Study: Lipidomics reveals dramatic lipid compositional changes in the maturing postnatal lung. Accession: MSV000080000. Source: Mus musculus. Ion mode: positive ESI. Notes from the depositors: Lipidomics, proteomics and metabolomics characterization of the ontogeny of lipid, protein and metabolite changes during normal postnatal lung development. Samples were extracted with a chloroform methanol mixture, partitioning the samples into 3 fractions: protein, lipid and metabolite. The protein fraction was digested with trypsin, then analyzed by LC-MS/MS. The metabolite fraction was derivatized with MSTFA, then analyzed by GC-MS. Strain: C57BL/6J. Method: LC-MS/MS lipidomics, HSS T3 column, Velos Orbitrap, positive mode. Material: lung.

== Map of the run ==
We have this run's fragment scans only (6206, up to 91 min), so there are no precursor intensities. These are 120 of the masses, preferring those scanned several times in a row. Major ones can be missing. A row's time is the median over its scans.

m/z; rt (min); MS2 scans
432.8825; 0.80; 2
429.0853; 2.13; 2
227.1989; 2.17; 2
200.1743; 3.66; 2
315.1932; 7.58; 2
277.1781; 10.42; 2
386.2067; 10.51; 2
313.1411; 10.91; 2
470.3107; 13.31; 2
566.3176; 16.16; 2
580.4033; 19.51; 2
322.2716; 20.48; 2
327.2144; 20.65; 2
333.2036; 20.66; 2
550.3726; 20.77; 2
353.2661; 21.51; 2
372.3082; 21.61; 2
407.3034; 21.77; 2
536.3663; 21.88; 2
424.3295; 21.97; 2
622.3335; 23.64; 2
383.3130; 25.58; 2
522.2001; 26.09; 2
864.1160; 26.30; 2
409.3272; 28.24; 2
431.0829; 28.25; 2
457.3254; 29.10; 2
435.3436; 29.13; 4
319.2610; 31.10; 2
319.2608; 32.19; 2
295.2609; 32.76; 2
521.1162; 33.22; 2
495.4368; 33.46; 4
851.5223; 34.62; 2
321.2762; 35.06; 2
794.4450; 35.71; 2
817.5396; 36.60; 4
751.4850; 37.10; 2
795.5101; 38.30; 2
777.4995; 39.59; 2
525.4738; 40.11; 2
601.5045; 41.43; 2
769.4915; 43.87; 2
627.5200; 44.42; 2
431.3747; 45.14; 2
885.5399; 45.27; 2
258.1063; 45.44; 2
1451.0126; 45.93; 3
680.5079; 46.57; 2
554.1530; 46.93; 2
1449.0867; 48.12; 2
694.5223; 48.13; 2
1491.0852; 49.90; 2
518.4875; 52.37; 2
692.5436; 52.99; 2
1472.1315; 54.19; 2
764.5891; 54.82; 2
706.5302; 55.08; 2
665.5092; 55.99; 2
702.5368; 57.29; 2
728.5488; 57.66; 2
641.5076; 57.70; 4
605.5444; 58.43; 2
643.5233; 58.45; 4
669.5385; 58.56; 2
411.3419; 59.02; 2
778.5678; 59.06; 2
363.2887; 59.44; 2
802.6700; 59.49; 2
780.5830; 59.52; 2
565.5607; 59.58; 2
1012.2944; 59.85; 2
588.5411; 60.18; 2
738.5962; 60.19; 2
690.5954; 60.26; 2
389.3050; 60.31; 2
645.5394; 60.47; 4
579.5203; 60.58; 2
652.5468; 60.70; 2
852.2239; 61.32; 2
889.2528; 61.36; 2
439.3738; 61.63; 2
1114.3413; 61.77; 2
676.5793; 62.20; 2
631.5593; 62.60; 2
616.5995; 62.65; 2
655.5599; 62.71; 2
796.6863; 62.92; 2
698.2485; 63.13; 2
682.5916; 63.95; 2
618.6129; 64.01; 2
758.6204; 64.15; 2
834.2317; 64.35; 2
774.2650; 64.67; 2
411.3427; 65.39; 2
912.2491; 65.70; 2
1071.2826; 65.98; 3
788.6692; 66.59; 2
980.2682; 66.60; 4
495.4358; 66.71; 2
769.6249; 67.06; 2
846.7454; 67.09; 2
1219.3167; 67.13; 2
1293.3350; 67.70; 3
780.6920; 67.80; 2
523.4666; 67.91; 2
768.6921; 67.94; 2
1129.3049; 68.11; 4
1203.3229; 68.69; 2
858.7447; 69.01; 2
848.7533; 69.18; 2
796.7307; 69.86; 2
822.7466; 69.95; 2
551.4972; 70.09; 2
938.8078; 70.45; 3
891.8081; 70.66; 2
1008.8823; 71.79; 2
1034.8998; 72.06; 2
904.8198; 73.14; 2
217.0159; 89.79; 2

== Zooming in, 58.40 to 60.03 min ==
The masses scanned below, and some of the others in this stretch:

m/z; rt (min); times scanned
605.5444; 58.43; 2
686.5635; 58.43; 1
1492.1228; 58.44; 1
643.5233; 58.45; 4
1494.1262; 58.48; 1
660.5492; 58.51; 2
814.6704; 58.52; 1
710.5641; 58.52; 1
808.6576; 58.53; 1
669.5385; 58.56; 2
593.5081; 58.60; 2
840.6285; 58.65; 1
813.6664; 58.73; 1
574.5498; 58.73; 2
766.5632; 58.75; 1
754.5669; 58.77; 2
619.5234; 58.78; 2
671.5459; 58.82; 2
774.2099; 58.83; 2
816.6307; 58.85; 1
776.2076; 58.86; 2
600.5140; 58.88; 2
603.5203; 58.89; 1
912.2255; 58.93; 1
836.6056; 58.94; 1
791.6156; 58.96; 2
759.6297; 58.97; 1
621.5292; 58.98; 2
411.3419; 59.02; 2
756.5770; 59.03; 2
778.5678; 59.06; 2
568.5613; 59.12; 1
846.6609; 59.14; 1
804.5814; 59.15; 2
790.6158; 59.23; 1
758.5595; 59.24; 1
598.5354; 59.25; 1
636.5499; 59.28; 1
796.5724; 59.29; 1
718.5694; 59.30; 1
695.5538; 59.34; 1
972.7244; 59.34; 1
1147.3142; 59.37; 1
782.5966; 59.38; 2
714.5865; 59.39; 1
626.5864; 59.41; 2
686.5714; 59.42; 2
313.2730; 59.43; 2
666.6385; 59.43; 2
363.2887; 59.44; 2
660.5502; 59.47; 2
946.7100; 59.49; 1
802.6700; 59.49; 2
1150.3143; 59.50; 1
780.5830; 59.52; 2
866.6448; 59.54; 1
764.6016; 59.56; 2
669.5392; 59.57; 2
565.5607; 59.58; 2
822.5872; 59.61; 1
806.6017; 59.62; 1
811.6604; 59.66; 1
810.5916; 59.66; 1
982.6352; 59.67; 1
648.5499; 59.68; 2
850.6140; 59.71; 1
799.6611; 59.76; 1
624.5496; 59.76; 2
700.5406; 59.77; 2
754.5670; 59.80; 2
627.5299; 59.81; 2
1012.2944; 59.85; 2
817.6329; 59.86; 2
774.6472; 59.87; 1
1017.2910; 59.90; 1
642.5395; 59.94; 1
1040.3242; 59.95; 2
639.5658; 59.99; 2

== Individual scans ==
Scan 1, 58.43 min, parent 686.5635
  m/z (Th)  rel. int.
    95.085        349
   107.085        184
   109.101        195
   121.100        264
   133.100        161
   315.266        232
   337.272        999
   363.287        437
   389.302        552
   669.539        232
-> [M+NH4]+ of DG 40:6, C43H72O5 (rule-based lipid annotation). Only the total of carbons and double bonds is known.
Peaks:
95.085 C7H11+
107.085 C8H11+
109.101 C8H13+
121.100 C9H13+
133.100 C10H13+
315.266 C22H35O+
337.272 C21H37O3+
363.287 C23H39O3+
389.302 C25H41O3+
669.539 C43H73O5+

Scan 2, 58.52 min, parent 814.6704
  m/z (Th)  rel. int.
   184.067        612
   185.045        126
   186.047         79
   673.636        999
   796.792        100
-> A weak lead: HexCer 41:0;O4, C47H93NO10, [M+H-H2O]+. A better scan would help confirm this. (p = 0.64).
Peaks:
185.045 C11H7NO2+•
673.636 C44H83NO3+•

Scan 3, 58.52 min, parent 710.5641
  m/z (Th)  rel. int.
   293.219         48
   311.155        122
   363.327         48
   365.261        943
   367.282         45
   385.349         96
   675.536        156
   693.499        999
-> Best ion formula, uncertain: C45H76NO5+. Another ion of the same compound would help confirm this. Much of the strong signal is not assigned to this ion.

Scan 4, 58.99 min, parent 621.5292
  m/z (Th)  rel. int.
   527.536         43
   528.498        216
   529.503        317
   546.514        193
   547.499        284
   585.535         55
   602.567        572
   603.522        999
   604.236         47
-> Likely inorganic or metal-containing ion. (p = 0.80)

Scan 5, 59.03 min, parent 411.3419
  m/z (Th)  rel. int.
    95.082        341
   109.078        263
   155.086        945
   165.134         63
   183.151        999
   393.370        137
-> Composition C25H47O4+; not identified further. A better scan would help confirm this. Much of the strong signal is not assigned to this ion.

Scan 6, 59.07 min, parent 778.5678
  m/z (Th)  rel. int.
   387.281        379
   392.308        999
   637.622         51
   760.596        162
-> Composition C45H81NO7P+; not identified further. A better scan would help confirm this.

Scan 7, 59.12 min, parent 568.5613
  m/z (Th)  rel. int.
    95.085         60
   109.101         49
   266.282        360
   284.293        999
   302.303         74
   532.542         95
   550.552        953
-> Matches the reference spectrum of Cer 36:0;O2: C36H73NO3, ion [M+H]+.
Peaks:
95.085 C7H11+
109.101 C8H13+
266.282 C18H36N+
284.293 C18H38NO+
302.303 C18H40NO2+
532.542 C36H70NO+
550.552 C36H72NO2+

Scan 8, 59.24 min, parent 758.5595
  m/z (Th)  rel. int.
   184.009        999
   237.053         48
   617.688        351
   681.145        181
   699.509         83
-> Best ion formula, uncertain: C40H82NNaO8P+. Another ion of the same compound would help confirm this.

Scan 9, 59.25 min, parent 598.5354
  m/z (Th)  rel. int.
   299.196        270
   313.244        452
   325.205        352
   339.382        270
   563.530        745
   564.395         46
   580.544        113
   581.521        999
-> Best ion formula, uncertain: C36H72NO5+. A better scan would help confirm this. Much of the strong signal is not assigned to this ion.

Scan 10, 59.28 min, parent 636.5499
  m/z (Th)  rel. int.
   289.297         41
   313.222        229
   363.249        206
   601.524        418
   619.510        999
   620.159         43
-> Best ion formula, uncertain: C39H74NO5+. Much of the strong signal is not assigned to this ion.

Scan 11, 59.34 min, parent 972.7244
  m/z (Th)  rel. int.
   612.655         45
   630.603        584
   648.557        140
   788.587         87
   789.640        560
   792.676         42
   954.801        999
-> Composition C54H102NO13+; not identified further. A better scan would help confirm this.

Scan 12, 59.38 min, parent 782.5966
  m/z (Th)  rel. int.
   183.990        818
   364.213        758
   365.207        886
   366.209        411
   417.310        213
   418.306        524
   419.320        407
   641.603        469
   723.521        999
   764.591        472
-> Best ion formula, uncertain: C45H85NO7P+. A better scan would help confirm this. (p = 0.70).
Peaks:
364.213 C21H33O3P+•
365.207 C17H34O6P+
417.310 C23H46O4P+
764.591 C45H83NO6P+

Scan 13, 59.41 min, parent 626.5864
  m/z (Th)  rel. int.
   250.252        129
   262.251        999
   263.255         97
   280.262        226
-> Candidate ion formulas, none certain: C39H80NO2S+, score 0.15. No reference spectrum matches.

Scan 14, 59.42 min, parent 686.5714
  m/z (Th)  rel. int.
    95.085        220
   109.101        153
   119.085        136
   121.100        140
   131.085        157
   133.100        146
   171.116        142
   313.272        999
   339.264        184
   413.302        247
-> By mass alone: 171.116 C13H15+, 133.100 C10H13+, 131.085 C10H11+, 121.100 C9H13+, 119.085 C9H11+, 109.101 C8H13+, 95.085 C7H11+. No confident formula. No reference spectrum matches.

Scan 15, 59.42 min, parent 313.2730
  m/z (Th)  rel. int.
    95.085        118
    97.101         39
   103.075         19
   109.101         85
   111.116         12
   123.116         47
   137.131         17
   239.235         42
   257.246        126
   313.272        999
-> Probably MG 16:0, C19H38O4, as [M+H-H2O]+. (p = 0.74).
Peaks:
95.085 C7H11+
97.101 C7H13+
103.075 C5H11O2+
109.101 C8H13+
111.116 C8H15+
123.116 C9H15+
137.131 C10H17+
239.235 C16H31O+
257.246 C16H33O2+
313.272 precursor

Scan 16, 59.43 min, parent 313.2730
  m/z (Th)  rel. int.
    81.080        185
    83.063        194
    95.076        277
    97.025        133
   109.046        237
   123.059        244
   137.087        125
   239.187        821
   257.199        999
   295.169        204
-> Composition C19H37O3+; not identified further. A better scan would help confirm this. Much of the strong signal is not assigned to this ion.

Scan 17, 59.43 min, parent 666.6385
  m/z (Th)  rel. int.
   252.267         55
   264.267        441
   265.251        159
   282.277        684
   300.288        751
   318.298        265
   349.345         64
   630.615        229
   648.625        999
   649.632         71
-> A weak lead: Cer 42:1;O3, C42H83NO4, [M+H]+. (p = 0.58).
Peaks:
252.267 C17H34N+
264.267 C18H34N+
265.251 C18H33O+
282.277 C18H36NO+
300.288 C18H38NO2+
318.298 C18H40NO3+
349.345 C24H45O+
630.615 C42H80NO2+
648.625 C42H82NO3+

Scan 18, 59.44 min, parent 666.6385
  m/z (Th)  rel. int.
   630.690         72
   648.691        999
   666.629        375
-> Best ion formula, uncertain: C42H84NO4+. Much of the strong signal is not assigned to this ion.

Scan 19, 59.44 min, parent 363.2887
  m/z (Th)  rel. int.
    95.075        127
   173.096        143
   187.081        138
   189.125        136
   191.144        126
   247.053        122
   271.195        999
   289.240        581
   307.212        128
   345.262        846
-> Composition C23H39O3+; not identified further. A better scan would help confirm this. Much of the strong signal is not assigned to this ion.

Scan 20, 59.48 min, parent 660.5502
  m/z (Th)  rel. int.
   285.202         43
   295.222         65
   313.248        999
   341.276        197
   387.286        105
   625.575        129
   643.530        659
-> Composition C41H74NO5+; not identified further. A better scan would help confirm this. Much of the strong signal is not assigned to this ion.

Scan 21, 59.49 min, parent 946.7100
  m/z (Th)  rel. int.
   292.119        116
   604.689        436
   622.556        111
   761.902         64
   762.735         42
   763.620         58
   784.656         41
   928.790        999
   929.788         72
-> Best ion formula, uncertain: C52H100NO13+. A better scan would help confirm this. Much of the strong signal is not assigned to this ion.

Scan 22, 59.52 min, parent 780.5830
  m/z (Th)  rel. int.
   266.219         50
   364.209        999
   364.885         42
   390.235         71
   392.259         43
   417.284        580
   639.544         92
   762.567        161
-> Composition C45H83NO7P+; not identified further. A better scan would help confirm this.

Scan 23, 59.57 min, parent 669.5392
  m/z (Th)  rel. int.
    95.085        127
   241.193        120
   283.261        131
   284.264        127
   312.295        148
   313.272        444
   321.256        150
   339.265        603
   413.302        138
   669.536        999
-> Candidate ion formulas, none certain: C43H73O5+, score 0.64. If right, neutral C43H72O5, [M+H]+. If C43H73O5+: assigned product ions: 413.302 C27H41O3+, 339.265 C24H35O+, 321.256 C24H33+, 313.272 C19H37O3+, 283.261 C18H35O2+, 241.193 C18H25+, 95.085 C7H11+. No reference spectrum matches.

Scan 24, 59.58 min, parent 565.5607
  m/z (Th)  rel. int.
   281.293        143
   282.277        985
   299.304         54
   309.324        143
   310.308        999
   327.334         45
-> Likely N-[2-(hexadecanoylamino)ethyl]octadecanamide, CCCCCCCCCCCCCCCCCC(=O)NCCNC(=O)CCCCCCCCCCCCCCC or a close isomer (C36H72N2O2, [M+H]+). (p = 0.73).
Peaks:
281.293 C18H37N2+
282.277 C18H36NO+
299.304 C18H39N2O+
309.324 C20H41N2+
310.308 C20H40NO+
327.334 C20H43N2O+

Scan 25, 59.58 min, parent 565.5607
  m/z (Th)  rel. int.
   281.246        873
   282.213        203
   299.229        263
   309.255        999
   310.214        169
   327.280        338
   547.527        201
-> Composition C36H73N2O2+; not identified further. A better scan would help confirm this.

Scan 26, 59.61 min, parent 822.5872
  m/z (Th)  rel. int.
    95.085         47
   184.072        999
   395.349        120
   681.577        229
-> Best ion formula, uncertain: C47H85NO8P+.
Peaks:
95.085 C7H11+
184.072 C5H15NO4P+
395.349 C25H47O3+
681.577 C45H77O4+

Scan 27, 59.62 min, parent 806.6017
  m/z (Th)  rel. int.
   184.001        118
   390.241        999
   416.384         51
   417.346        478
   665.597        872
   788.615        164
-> Best ion formula, uncertain: C47H85NO7P+. A better scan would help confirm this. (p = 0.84).
Peaks:
390.241 C26H32NO2+
417.346 C24H50O3P+
665.597 C42H82O3P+

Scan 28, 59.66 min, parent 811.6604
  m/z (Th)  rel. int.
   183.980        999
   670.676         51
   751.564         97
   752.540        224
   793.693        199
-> Best ion formula, uncertain: C47H92N2O6P+. Another ion of the same compound would help confirm this.

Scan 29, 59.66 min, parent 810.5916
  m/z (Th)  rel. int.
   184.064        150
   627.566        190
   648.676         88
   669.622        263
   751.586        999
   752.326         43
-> A weak lead: PC 38:4, C46H84NO8P, [M+H]+. (p = 0.59).
Peaks:
627.566 C42H75O3+
751.586 C44H82NO6P+•

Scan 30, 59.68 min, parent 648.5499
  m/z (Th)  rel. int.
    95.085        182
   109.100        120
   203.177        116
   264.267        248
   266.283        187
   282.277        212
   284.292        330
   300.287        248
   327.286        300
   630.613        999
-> By mass alone: 109.100 C8H13+, 95.085 C7H11+. No confident formula. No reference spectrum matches.

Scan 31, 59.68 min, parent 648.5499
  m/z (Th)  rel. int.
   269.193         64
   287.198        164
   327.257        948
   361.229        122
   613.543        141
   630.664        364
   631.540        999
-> Best ion formula, uncertain: C40H74NO5+. Much of the strong signal is not assigned to this ion.

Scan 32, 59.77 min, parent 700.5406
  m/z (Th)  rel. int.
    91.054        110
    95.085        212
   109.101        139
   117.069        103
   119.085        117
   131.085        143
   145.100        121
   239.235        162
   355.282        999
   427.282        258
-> By mass alone: 145.100 C11H13+, 131.085 C10H11+, 119.085 C9H11+, 117.069 C9H9+, 109.101 C8H13+, 95.085 C7H11+, 91.054 C7H7+. No confident formula. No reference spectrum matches.

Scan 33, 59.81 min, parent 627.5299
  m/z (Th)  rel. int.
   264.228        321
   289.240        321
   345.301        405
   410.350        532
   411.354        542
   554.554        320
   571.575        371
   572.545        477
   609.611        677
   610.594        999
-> Composition C41H71O4+; not identified further. A better scan would help confirm this. Much of the strong signal is not assigned to this ion.

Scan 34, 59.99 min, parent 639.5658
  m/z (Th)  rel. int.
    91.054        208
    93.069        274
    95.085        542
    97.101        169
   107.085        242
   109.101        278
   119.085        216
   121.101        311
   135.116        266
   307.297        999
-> Best ion formula, uncertain: C43H75O3+.
Peaks:
91.054 C7H7+
93.069 C7H9+
95.085 C7H11+
97.101 C7H13+
107.085 C8H11+
109.101 C8H13+
119.085 C9H11+
121.101 C9H13+
135.116 C10H15+
307.297 C21H39O+

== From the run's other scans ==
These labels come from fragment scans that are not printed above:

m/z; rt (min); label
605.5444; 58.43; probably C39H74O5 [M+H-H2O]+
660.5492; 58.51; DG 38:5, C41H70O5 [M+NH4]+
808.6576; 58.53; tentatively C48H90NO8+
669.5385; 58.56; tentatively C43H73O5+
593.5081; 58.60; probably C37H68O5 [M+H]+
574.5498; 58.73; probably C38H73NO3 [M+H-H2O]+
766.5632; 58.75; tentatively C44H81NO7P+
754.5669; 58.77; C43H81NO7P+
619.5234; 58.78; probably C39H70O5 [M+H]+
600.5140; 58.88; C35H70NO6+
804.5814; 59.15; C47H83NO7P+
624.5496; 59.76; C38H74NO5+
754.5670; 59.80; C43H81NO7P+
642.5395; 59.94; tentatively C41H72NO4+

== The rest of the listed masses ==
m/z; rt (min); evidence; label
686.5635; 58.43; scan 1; DG 40:6, C43H72O5 [M+NH4]+
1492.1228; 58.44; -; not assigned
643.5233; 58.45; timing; probably [M+H]+ of the molecule that gives 660.5492 (DG 38:5)
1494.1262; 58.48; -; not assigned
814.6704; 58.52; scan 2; tentatively HexCer 41:0;O4, C47H93NO10 [M+H-H2O]+
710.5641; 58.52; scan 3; tentatively C45H76NO5+ (the spectrum may be mixed)
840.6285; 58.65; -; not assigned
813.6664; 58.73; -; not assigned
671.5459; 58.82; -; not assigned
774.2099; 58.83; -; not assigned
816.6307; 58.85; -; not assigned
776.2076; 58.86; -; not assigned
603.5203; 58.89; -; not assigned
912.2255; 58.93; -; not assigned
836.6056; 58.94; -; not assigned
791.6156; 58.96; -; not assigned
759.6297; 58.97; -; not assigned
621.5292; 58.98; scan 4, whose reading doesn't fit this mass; not assigned
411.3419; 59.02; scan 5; probably C25H47O4+ (the spectrum may be mixed)
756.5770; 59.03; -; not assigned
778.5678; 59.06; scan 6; probably C45H81NO7P+
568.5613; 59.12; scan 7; putatively Cer 36:0;O2, C36H73NO3 [M+H]+
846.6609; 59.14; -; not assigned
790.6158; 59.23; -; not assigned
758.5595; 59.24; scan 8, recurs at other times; tentatively C40H82NNaO8P+ (perhaps background, or a peak's tail)
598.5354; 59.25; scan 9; tentatively C36H72NO5+ (the spectrum may be mixed)
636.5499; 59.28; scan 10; tentatively C39H74NO5+ (the spectrum may be mixed)
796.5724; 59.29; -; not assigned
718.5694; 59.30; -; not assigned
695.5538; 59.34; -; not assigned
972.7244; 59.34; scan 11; probably C54H102NO13+
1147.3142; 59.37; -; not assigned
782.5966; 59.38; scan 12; tentatively C45H85NO7P+
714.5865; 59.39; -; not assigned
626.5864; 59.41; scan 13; not assigned
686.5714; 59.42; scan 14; not assigned
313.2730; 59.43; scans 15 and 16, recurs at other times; likely MG 16:0, C19H38O4 [M+H-H2O]+ (perhaps background, or a peak's tail)
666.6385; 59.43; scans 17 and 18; tentatively Cer 42:1;O3, C42H83NO4 [M+H]+
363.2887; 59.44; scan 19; probably C23H39O3+ (the spectrum may be mixed)
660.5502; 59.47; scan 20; probably C41H74NO5+ (the spectrum may be mixed)
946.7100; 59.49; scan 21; tentatively C52H100NO13+ (the spectrum may be mixed)
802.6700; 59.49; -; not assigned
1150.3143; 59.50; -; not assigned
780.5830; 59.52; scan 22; probably C45H83NO7P+
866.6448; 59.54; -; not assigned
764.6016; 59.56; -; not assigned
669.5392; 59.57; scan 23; not assigned
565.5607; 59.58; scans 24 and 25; likely N-[2-(hexadecanoylamino)ethyl]octadecanamide or an isomer, C36H72N2O2 [M+H]+, usually a lab contaminant
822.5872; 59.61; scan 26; tentatively C47H85NO8P+
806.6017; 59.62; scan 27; tentatively C47H85NO7P+
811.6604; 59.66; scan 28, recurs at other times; tentatively C47H92N2O6P+ (perhaps background, or a peak's tail)
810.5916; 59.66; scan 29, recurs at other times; tentatively PC 38:4, C46H84NO8P [M+H]+ (perhaps background, or a peak's tail)
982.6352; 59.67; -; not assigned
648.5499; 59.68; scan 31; tentatively C40H74NO5+ (the spectrum may be mixed)
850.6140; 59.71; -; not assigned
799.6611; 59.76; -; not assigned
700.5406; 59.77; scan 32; not assigned
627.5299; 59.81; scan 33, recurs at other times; probably C41H71O4+ (the spectrum may be mixed) (perhaps background, or a peak's tail)
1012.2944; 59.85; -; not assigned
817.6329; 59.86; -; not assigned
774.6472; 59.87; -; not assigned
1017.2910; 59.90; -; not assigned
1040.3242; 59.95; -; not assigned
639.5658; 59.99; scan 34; tentatively C43H75O3+

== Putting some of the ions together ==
- At 58.51 min, 2 masses probably come from one molecule, DG 38:5 (C41H70O5): 660.5492 [M+NH4]+ and 643.5233 [M+H]+.